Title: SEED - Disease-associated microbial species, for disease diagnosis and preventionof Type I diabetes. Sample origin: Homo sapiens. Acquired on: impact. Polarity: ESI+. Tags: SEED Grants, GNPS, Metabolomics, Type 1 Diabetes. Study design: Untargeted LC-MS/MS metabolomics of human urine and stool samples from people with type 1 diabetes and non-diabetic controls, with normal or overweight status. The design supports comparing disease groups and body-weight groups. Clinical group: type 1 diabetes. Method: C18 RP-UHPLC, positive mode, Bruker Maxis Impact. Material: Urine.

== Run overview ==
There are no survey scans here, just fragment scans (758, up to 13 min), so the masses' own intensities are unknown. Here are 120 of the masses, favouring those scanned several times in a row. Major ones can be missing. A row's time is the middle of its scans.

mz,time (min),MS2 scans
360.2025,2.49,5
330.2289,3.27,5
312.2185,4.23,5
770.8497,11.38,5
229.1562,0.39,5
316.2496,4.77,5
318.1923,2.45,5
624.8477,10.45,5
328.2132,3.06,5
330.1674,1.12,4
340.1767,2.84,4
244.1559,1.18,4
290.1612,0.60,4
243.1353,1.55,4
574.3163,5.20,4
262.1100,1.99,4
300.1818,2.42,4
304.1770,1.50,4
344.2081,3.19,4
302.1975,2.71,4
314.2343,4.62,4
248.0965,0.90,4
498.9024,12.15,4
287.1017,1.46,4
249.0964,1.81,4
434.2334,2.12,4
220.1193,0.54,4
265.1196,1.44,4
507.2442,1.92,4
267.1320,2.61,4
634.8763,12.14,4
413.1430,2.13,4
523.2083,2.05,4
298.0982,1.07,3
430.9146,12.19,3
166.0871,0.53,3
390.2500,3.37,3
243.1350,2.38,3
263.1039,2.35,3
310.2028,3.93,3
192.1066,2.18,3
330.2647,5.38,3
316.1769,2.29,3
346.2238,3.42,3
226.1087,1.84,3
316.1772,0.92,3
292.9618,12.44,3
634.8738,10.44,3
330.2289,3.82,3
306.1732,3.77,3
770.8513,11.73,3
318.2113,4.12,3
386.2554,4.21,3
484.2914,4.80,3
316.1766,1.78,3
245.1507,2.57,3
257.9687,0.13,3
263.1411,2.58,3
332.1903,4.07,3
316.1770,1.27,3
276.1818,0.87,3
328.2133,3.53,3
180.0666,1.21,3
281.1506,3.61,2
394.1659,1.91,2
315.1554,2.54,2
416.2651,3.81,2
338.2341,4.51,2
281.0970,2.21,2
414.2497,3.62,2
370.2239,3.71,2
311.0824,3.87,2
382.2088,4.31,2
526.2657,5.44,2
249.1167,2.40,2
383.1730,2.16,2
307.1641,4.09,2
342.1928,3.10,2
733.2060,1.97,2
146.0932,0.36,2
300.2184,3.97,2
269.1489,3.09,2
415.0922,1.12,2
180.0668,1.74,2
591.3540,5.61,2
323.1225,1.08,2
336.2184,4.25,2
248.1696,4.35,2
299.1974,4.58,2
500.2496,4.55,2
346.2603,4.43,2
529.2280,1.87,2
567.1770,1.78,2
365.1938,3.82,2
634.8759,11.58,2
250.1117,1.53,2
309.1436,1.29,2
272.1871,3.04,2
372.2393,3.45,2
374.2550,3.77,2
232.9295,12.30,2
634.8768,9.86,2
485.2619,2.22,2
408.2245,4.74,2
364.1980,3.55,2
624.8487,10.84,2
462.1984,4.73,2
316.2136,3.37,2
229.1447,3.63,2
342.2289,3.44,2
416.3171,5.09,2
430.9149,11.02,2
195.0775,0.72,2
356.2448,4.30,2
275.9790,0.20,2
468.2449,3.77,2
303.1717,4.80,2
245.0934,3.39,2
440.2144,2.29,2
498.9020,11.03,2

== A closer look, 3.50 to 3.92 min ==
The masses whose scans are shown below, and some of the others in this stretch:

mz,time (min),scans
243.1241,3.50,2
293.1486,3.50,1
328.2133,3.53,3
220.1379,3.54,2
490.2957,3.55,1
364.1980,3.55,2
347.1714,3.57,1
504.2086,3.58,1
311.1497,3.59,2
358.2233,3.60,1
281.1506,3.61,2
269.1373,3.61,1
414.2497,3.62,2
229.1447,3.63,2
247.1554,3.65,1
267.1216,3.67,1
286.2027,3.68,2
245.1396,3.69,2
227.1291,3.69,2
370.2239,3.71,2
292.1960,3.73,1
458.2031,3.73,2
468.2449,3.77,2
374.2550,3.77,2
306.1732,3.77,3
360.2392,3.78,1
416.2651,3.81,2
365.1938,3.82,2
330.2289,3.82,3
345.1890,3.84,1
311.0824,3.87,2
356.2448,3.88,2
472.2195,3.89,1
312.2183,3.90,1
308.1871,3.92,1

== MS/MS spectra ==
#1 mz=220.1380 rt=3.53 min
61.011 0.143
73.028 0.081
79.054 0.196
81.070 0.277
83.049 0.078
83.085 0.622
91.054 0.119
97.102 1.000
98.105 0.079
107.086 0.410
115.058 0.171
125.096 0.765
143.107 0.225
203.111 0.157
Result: Precursor loses NH3 to 203.111. Tentative composition C10H22NO2S+. This spectrum alone may not be enough to confirm it. (p = 0.80)

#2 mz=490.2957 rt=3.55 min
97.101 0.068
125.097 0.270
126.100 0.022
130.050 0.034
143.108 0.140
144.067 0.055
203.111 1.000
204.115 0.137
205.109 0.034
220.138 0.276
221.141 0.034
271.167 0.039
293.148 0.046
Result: Small ions: 144.067 C6H10NO3+, 143.108 C8H15O2+, 125.097 C8H13O+, 97.101 C7H13+. Formula: undetermined. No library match.

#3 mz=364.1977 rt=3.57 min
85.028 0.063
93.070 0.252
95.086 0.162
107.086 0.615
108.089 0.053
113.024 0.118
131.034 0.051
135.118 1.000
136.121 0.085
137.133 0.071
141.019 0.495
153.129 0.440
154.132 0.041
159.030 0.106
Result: Peaks explained: 153.129 C10H17O+, 141.019 C6H5O4+, 135.118 C10H15+, 107.086 C8H11+. Likely formula C16H26O8 ([M+NH4]+, ion C16H30NO8+). (p = 0.98)

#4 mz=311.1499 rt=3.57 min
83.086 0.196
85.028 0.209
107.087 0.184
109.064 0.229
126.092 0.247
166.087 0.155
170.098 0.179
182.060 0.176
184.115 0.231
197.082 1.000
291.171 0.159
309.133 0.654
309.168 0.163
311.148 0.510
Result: Assigned product ions: 197.082 C10H13O4+, 85.028 C4H5O2+, 83.086 C6H11+. Likely formula C16H22O6 ([M+H]+, ion C16H23O6+).

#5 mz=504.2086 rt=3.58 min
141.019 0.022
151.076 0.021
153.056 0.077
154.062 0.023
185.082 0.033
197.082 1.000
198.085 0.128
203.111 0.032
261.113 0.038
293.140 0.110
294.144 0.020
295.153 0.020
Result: Fragment formulas: 293.140 C16H21O5+, 197.082 C10H13O4+, 153.056 C8H9O3+. Likely formula C22H30O12 ([M+NH4]+, ion C22H34NO12+). (p = 0.99)

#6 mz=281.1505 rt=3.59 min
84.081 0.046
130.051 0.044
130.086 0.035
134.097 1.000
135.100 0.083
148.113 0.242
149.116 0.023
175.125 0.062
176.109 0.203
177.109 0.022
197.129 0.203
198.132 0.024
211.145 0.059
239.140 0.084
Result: Assigned ions: 197.129 C10H17N2O2+, 176.109 C11H14NO+, 148.113 C10H14N+, 134.097 C9H12N+. The ion is C14H21N2O4+. (p = 0.98). Class: Carboxylic acids and derivatives.
Candidates for C14H20N2O4 [M+H]+, with the chance of each:
  CC(=O)NC(CCCCn1c(C)ccc1C=O)C(=O)O (in silico): 0.14
  CC(=O)NC1C=CC(CCC(NC(C)=O)C(=O)O)C=C1: 0.09
  CC(=O)NC(CCCCn1cccc1C(C)=O)C(=O)O (in silico): 0.04
  other: 0.73

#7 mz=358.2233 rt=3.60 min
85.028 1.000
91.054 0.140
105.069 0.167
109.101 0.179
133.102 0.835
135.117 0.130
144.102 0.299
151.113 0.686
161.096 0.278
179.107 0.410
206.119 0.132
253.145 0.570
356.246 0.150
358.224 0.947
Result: Assigned ions: 253.145 C14H21O4+, 179.107 C11H15O2+, 151.113 C10H15O+, 144.102 C7H14NO2+, 133.102 C10H13+, 85.028 C4H5O2+. Fragments are those of a acylcarnitine. Mass fits CAR 11:2;O2, C18H31NO6, as [M+H]+.

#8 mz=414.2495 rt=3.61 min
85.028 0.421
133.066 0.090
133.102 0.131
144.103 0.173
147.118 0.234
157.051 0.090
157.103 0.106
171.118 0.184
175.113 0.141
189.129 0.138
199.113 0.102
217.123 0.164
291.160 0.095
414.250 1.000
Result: Fragments: 147.118 C11H15+, 85.028 C4H5O2+. A weak lead: CAR 14:3;O3, C21H35NO7, [M+H]+. (p = 0.53)

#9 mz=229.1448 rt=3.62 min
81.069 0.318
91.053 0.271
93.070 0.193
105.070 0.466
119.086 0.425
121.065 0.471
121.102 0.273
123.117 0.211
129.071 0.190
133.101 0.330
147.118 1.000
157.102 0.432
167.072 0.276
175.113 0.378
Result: Precursor loses 3 H2O to 175.113. Assigned product ions: 147.118 C11H15+, 121.065 C8H9O+, 105.070 C8H9+. Likely the lipid FA 12:2;O2 (C12H20O4, [M+H]+). (p = 0.74)

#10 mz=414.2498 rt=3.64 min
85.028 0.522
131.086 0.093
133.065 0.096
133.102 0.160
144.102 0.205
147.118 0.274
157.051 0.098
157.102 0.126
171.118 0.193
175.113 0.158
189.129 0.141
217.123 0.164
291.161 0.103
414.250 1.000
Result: A weak lead: CAR 14:3;O3, C21H35NO7, [M+H]+. (p = 0.53)

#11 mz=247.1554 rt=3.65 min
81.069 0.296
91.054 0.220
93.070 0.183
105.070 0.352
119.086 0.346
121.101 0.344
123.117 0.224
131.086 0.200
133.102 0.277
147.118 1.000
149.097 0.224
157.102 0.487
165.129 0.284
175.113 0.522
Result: Fragments: 175.113 C12H15O+, 157.102 C12H13+, 147.118 C11H15+, 121.101 C9H13+, 119.086 C9H11+, 105.070 C8H9+. Likely formula C12H22O5 ([M+H]+, ion C12H23O5+). (p = 0.94)

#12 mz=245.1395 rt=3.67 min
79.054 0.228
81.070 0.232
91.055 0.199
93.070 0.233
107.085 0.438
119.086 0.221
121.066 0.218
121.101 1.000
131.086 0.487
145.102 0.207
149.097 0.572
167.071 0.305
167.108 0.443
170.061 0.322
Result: Fragments: 149.097 C10H13O+, 131.086 C10H11+, 121.101 C9H13+. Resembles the [M+H]+ spectrum of 12-hydroxyjasmonic acid (O=C(O)CC1CCC(=O)C1CC=CCCO, m/z 227.1278); the precursor differs by +H2O. Ion formula C12H21O5+. Treat the relationship as a lead only.

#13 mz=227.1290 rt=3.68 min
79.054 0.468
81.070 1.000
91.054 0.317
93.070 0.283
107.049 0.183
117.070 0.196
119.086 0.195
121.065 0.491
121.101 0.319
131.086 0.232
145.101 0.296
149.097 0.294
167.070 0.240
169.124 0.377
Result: Fragments: 121.101 C9H13+, 121.065 C8H9O+, 81.070 C6H9+, 79.054 C6H7+. Likely formula C12H18O4 ([M+H]+, ion C12H19O4+). (p = 0.91).
Candidates for C12H18O4 [M+H]+, with the chance of each:
  12-hydroxyjasmonic acid, O=C(O)CC1CCC(=O)C1CC=CCCO: 0.22
  4'-hydroxyjasmonic acid, CC(O)C=CCC1C(=O)CCC1CC(=O)O: 0.07
  CCC=CCC(O)C1CC2OC(=O)CC2O1: 0.04
  Dendrodolide F, CC1CC=CC(O)CC=CC(O)CC(=O)O1: 0.04
  Phialocetone A, CC1CC=CCCC(O)C(O)C=CC(=O)O1: 0.03
  other: 0.60

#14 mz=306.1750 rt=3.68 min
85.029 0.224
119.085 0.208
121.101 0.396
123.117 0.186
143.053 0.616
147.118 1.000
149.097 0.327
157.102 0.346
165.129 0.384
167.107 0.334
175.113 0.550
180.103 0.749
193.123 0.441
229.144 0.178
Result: Assigned product ions: 193.123 C12H17O2+, 175.113 C12H15O+, 165.129 C11H17O+, 147.118 C11H15+, 143.053 C7H11OS+, 121.101 C9H13+. Likely formula C14H24O4S ([M+NH4]+, ion C14H28NO4S+). (p = 0.73)

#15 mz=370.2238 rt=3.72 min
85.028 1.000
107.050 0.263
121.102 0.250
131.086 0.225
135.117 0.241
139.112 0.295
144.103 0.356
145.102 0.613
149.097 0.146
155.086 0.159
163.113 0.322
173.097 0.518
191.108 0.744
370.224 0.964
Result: Fragment formulas: 191.108 C12H15O2+, 173.097 C12H13O+, 145.102 C11H13+, 85.028 C4H5O2+. Fragments are those of a acylcarnitine. Mass fits CAR 12:3;O2, C19H31NO6, as [M+H]+.

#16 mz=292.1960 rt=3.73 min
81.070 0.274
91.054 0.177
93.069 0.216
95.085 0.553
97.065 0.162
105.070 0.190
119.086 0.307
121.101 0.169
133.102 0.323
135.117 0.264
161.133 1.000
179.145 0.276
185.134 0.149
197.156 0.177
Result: Candidate ion formulas, none certain: C14H30NO3S+ 0.56. The first would be C14H29NO3S as [M+H]+. Under C14H30NO3S+: assigned ions: 161.133 C12H17+, 95.085 C7H11+. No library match.

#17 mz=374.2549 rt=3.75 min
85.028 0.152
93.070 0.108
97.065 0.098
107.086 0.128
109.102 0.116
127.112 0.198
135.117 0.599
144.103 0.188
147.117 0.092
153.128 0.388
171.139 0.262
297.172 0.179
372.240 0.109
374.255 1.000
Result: Assigned ions: 153.128 C10H17O+, 135.117 C10H15+. Likely formula C19H35NO6 ([M+H]+, ion C19H36NO6+). (p = 0.80).
Candidates for C19H35NO6 [M+H]+, with the chance of each:
  CCCCCC(O)C1CCC(CC(=O)OC(CC(=O)[O-])C[N+](C)(C)C)O1 (in silico): 0.12
  other: 0.88

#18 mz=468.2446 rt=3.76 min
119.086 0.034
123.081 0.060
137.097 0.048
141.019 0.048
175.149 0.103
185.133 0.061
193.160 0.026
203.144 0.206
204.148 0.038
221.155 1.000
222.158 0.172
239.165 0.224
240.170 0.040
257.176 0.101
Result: Likely formula C20H34O11 ([M+NH4]+, ion C20H38NO11+). (p = 0.97) Class: Fatty Acyls.

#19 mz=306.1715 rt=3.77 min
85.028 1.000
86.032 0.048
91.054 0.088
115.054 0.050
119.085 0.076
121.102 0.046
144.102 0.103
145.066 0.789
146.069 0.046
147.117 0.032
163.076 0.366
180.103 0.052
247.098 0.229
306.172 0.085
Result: Assigned ions: 247.098 C14H15O4+, 163.076 C10H11O2+, 145.066 C10H9O+, 85.028 C4H5O2+. The ion is C17H24NO4+. (p = 1.00)

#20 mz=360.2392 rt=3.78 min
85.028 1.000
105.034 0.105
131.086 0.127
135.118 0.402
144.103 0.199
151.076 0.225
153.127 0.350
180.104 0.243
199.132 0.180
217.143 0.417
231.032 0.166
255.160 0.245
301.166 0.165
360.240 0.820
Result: Peaks explained: 217.143 C11H21O4+, 135.118 C10H15+, 85.028 C4H5O2+. CAR 11:1;O2, C18H33NO6, [M+H]+; acylcarnitine by its class-specific fragments.

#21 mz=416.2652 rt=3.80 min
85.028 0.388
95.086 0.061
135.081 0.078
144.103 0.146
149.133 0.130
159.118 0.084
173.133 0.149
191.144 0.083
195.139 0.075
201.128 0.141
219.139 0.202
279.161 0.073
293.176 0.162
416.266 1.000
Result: Fragments: 219.139 C14H19O2+, 85.028 C4H5O2+. Likely formula C21H37NO7 ([M+H]+, ion C21H38NO7+). (p = 0.95)

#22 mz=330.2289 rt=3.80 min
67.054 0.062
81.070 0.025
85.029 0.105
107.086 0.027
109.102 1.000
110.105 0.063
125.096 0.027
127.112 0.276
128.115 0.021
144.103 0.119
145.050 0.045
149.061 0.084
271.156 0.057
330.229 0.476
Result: Assigned product ions: 144.103 C7H14NO2+, 127.112 C8H15O+, 109.102 C8H13+, 85.029 C4H5O2+. Likely formula C17H31NO5 ([M+H]+, ion C17H32NO5+). (p = 0.70)

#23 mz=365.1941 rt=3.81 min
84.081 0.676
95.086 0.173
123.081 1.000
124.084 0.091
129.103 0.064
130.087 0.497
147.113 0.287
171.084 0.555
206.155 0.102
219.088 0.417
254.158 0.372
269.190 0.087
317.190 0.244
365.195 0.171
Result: Precursor loses CH4S to 317.190. Candidate ion formulas, none certain: C16H33N2O3S2+ 0.61. The first would be C16H32N2O3S2 as [M+H]+. Under C16H33N2O3S2+: assigned ions: 171.084 C9H15OS+, 123.081 C8H11O+, 84.081 C5H10N+. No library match.

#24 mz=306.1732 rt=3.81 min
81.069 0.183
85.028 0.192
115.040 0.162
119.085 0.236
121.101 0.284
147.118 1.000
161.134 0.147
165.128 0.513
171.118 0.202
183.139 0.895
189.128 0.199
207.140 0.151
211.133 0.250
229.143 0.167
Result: The ion is C17H24NO4+. This scan alone may not settle the call. (p = 0.90).
Candidates for C17H25NO5 [M+H-H2O]+, with the chance of each:
  CC(C)(O)c1ccc(C(=O)OC(CC(=O)[O-])C[N+](C)(C)C)cc1 (in silico): 0.13
  other: 0.87

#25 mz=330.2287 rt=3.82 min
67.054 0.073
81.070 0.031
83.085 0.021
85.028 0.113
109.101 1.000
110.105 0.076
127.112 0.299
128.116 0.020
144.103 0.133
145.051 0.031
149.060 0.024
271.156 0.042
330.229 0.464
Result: Assigned ions: 144.103 C7H14NO2+, 127.112 C8H15O+, 109.101 C8H13+. Likely formula C17H31NO5 ([M+H]+, ion C17H32NO5+). (p = 0.89)

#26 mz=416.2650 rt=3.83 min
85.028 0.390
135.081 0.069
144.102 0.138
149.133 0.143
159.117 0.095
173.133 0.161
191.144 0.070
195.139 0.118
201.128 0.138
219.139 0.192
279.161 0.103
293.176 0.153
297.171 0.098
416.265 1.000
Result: Peaks explained: 219.139 C14H19O2+, 173.133 C13H17+, 85.028 C4H5O2+. Likely formula C21H37NO7 ([M+H]+, ion C21H38NO7+). (p = 0.95)

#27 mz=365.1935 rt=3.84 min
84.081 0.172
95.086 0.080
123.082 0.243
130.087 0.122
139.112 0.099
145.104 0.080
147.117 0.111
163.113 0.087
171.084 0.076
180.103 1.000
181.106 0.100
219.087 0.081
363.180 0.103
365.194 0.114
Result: Likely formula C16H32N2O3S2 ([M+H]+, ion C16H33N2O3S2+). This scan alone may not settle the call. (p = 0.72).
Candidates for C16H32N2O3S2 [M+H]+, with the chance of each:
  CSCCC(CCCCC(=O)NCCCCC(N)C(=O)O)SC (in silico): 0.13
  other: 0.87

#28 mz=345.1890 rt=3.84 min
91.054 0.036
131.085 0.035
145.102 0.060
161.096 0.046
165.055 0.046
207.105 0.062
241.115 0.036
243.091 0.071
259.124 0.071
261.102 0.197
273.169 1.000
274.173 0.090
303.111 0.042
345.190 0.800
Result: Likely formula C15H30O7 ([M+Na]+, ion C15H30NaO7+). This scan alone may not settle the call. (p = 0.80).
Candidates for C15H30O7 [M+Na]+, with the chance of each:
  CC(O)COC(C)COC(C)COC(C)COCCC(=O)O: 0.16
  CC(O)COC(C)COC(C)COC(C)COC(C)C(=O)O (in silico): 0.09
  CCCCOCCOCCOCCOCCOCCC(=O)O: 0.05
  other: 0.70

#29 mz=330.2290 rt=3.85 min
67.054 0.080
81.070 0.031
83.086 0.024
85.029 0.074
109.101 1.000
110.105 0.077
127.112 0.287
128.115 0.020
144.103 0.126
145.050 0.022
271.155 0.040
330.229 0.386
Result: Assigned ions: 127.112 C8H15O+, 109.101 C8H13+. Likely formula C17H31NO5 ([M+H]+, ion C17H32NO5+). (p = 0.89)

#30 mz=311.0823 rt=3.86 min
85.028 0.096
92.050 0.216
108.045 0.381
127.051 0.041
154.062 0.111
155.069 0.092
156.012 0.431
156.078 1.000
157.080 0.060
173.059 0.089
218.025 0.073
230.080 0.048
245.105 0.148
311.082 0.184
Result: Fragments: 156.078 C6H10N3O2+, 156.012 C6H6NO2S+. The ion is C12H15N4O4S+. (p = 1.00)

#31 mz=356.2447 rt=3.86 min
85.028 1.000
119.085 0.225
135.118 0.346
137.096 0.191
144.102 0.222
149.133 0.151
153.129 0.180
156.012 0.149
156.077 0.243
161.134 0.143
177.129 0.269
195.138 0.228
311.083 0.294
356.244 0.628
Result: Peaks explained: 195.138 C12H19O2+, 135.118 C10H15+, 119.085 C9H11+, 85.028 C4H5O2+. acylcarnitine; CAR 12:2;O; C19H33NO5; [M+H]+. Only the carbons, unsaturation and extra oxygens of the chain are known.

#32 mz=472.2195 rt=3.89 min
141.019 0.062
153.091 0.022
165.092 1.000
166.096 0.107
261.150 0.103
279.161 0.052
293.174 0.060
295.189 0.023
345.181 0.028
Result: Fragment formulas: 293.174 C17H25O4+, 279.161 C16H23O4+, 261.150 C16H21O3+, 165.092 C10H13O2+, 141.019 C6H5O4+. [M+NH4]+ of C22H30O10; probably alpha-CEHC glucuronide, Cc1c(C)c2c(c(C)c1OC1OC(C(=O)O)C(O)C(O)C1O)CCC(C)(CCC(=O)O)O2 or a near isomer. (p = 0.85). Class: Organooxygen compounds.
Candidates for C22H30O10 [M+NH4]+, with the chance of each:
  alpha-CEHC glucuronide, Cc1c(C)c2c(c(C)c1OC1OC(C(=O)O)C(O)C(O)C1O)CCC(C)(CCC(=O)O)O2: 0.36
  other: 0.64

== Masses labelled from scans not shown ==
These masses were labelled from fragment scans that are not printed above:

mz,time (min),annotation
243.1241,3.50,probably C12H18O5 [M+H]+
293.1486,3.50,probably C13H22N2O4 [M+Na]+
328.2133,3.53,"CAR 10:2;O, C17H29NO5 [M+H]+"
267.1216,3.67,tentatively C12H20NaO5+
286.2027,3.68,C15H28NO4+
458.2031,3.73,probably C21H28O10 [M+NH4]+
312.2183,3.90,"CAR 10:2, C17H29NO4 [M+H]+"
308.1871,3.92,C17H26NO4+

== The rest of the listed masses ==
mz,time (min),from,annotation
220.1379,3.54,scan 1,tentatively C10H22NO2S+
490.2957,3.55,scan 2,unlabelled
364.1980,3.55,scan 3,probably C16H26O8 [M+NH4]+
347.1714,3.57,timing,probably [M+H]+ of the molecule that gives 364.1980 (C16H26O8)
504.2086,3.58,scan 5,probably C22H30O12 [M+NH4]+
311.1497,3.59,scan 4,probably C16H22O6 [M+H]+
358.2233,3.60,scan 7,"CAR 11:2;O2, C18H31NO6 [M+H]+"
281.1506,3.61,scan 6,C14H21N2O4+
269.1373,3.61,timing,probably [M+Na]+ of the molecule that gives 247.1554 (C12H22O5)
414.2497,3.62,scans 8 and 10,"tentatively CAR 14:3;O3, C21H35NO7 [M+H]+"
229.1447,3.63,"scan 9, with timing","likely FA 12:2;O2, C12H20O4 [M+H]+, though it may just be [M+H-H2O]+ of the molecule that gives 247.1554 (C12H22O5)"
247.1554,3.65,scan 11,probably C12H22O5 [M+H]+
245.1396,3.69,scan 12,C12H21O5+
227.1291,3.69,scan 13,probably C12H18O4 [M+H]+
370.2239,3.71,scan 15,"CAR 12:3;O2, C19H31NO6 [M+H]+"
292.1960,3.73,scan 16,unlabelled
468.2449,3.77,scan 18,probably C20H34O11 [M+NH4]+
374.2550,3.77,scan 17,probably C19H35NO6 [M+H]+
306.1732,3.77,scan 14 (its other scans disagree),probably C14H24O4S [M+NH4]+
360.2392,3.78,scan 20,"CAR 11:1;O2, C18H33NO6 [M+H]+"
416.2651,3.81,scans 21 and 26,probably C21H37NO7 [M+H]+
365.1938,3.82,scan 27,probably C16H32N2O3S2 [M+H]+
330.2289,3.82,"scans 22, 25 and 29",probably C17H31NO5 [M+H]+
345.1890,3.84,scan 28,probably C15H30O7 [M+Na]+
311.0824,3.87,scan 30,C12H15N4O4S+
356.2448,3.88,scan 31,"CAR 12:2;O, C19H33NO5 [M+H]+"
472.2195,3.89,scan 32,"likely alpha-CEHC glucuronide or an isomer, C22H30O10 [M+NH4]+"

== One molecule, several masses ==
- At 3.55 min, 2 masses probably come from one molecule, C16H26O8: 364.1980 [M+NH4]+ and 347.1714 [M+H]+.
- At 3.65 min, 2 masses probably come from one molecule, C12H22O5: 247.1554 [M+H]+ and 269.1373 [M+Na]+.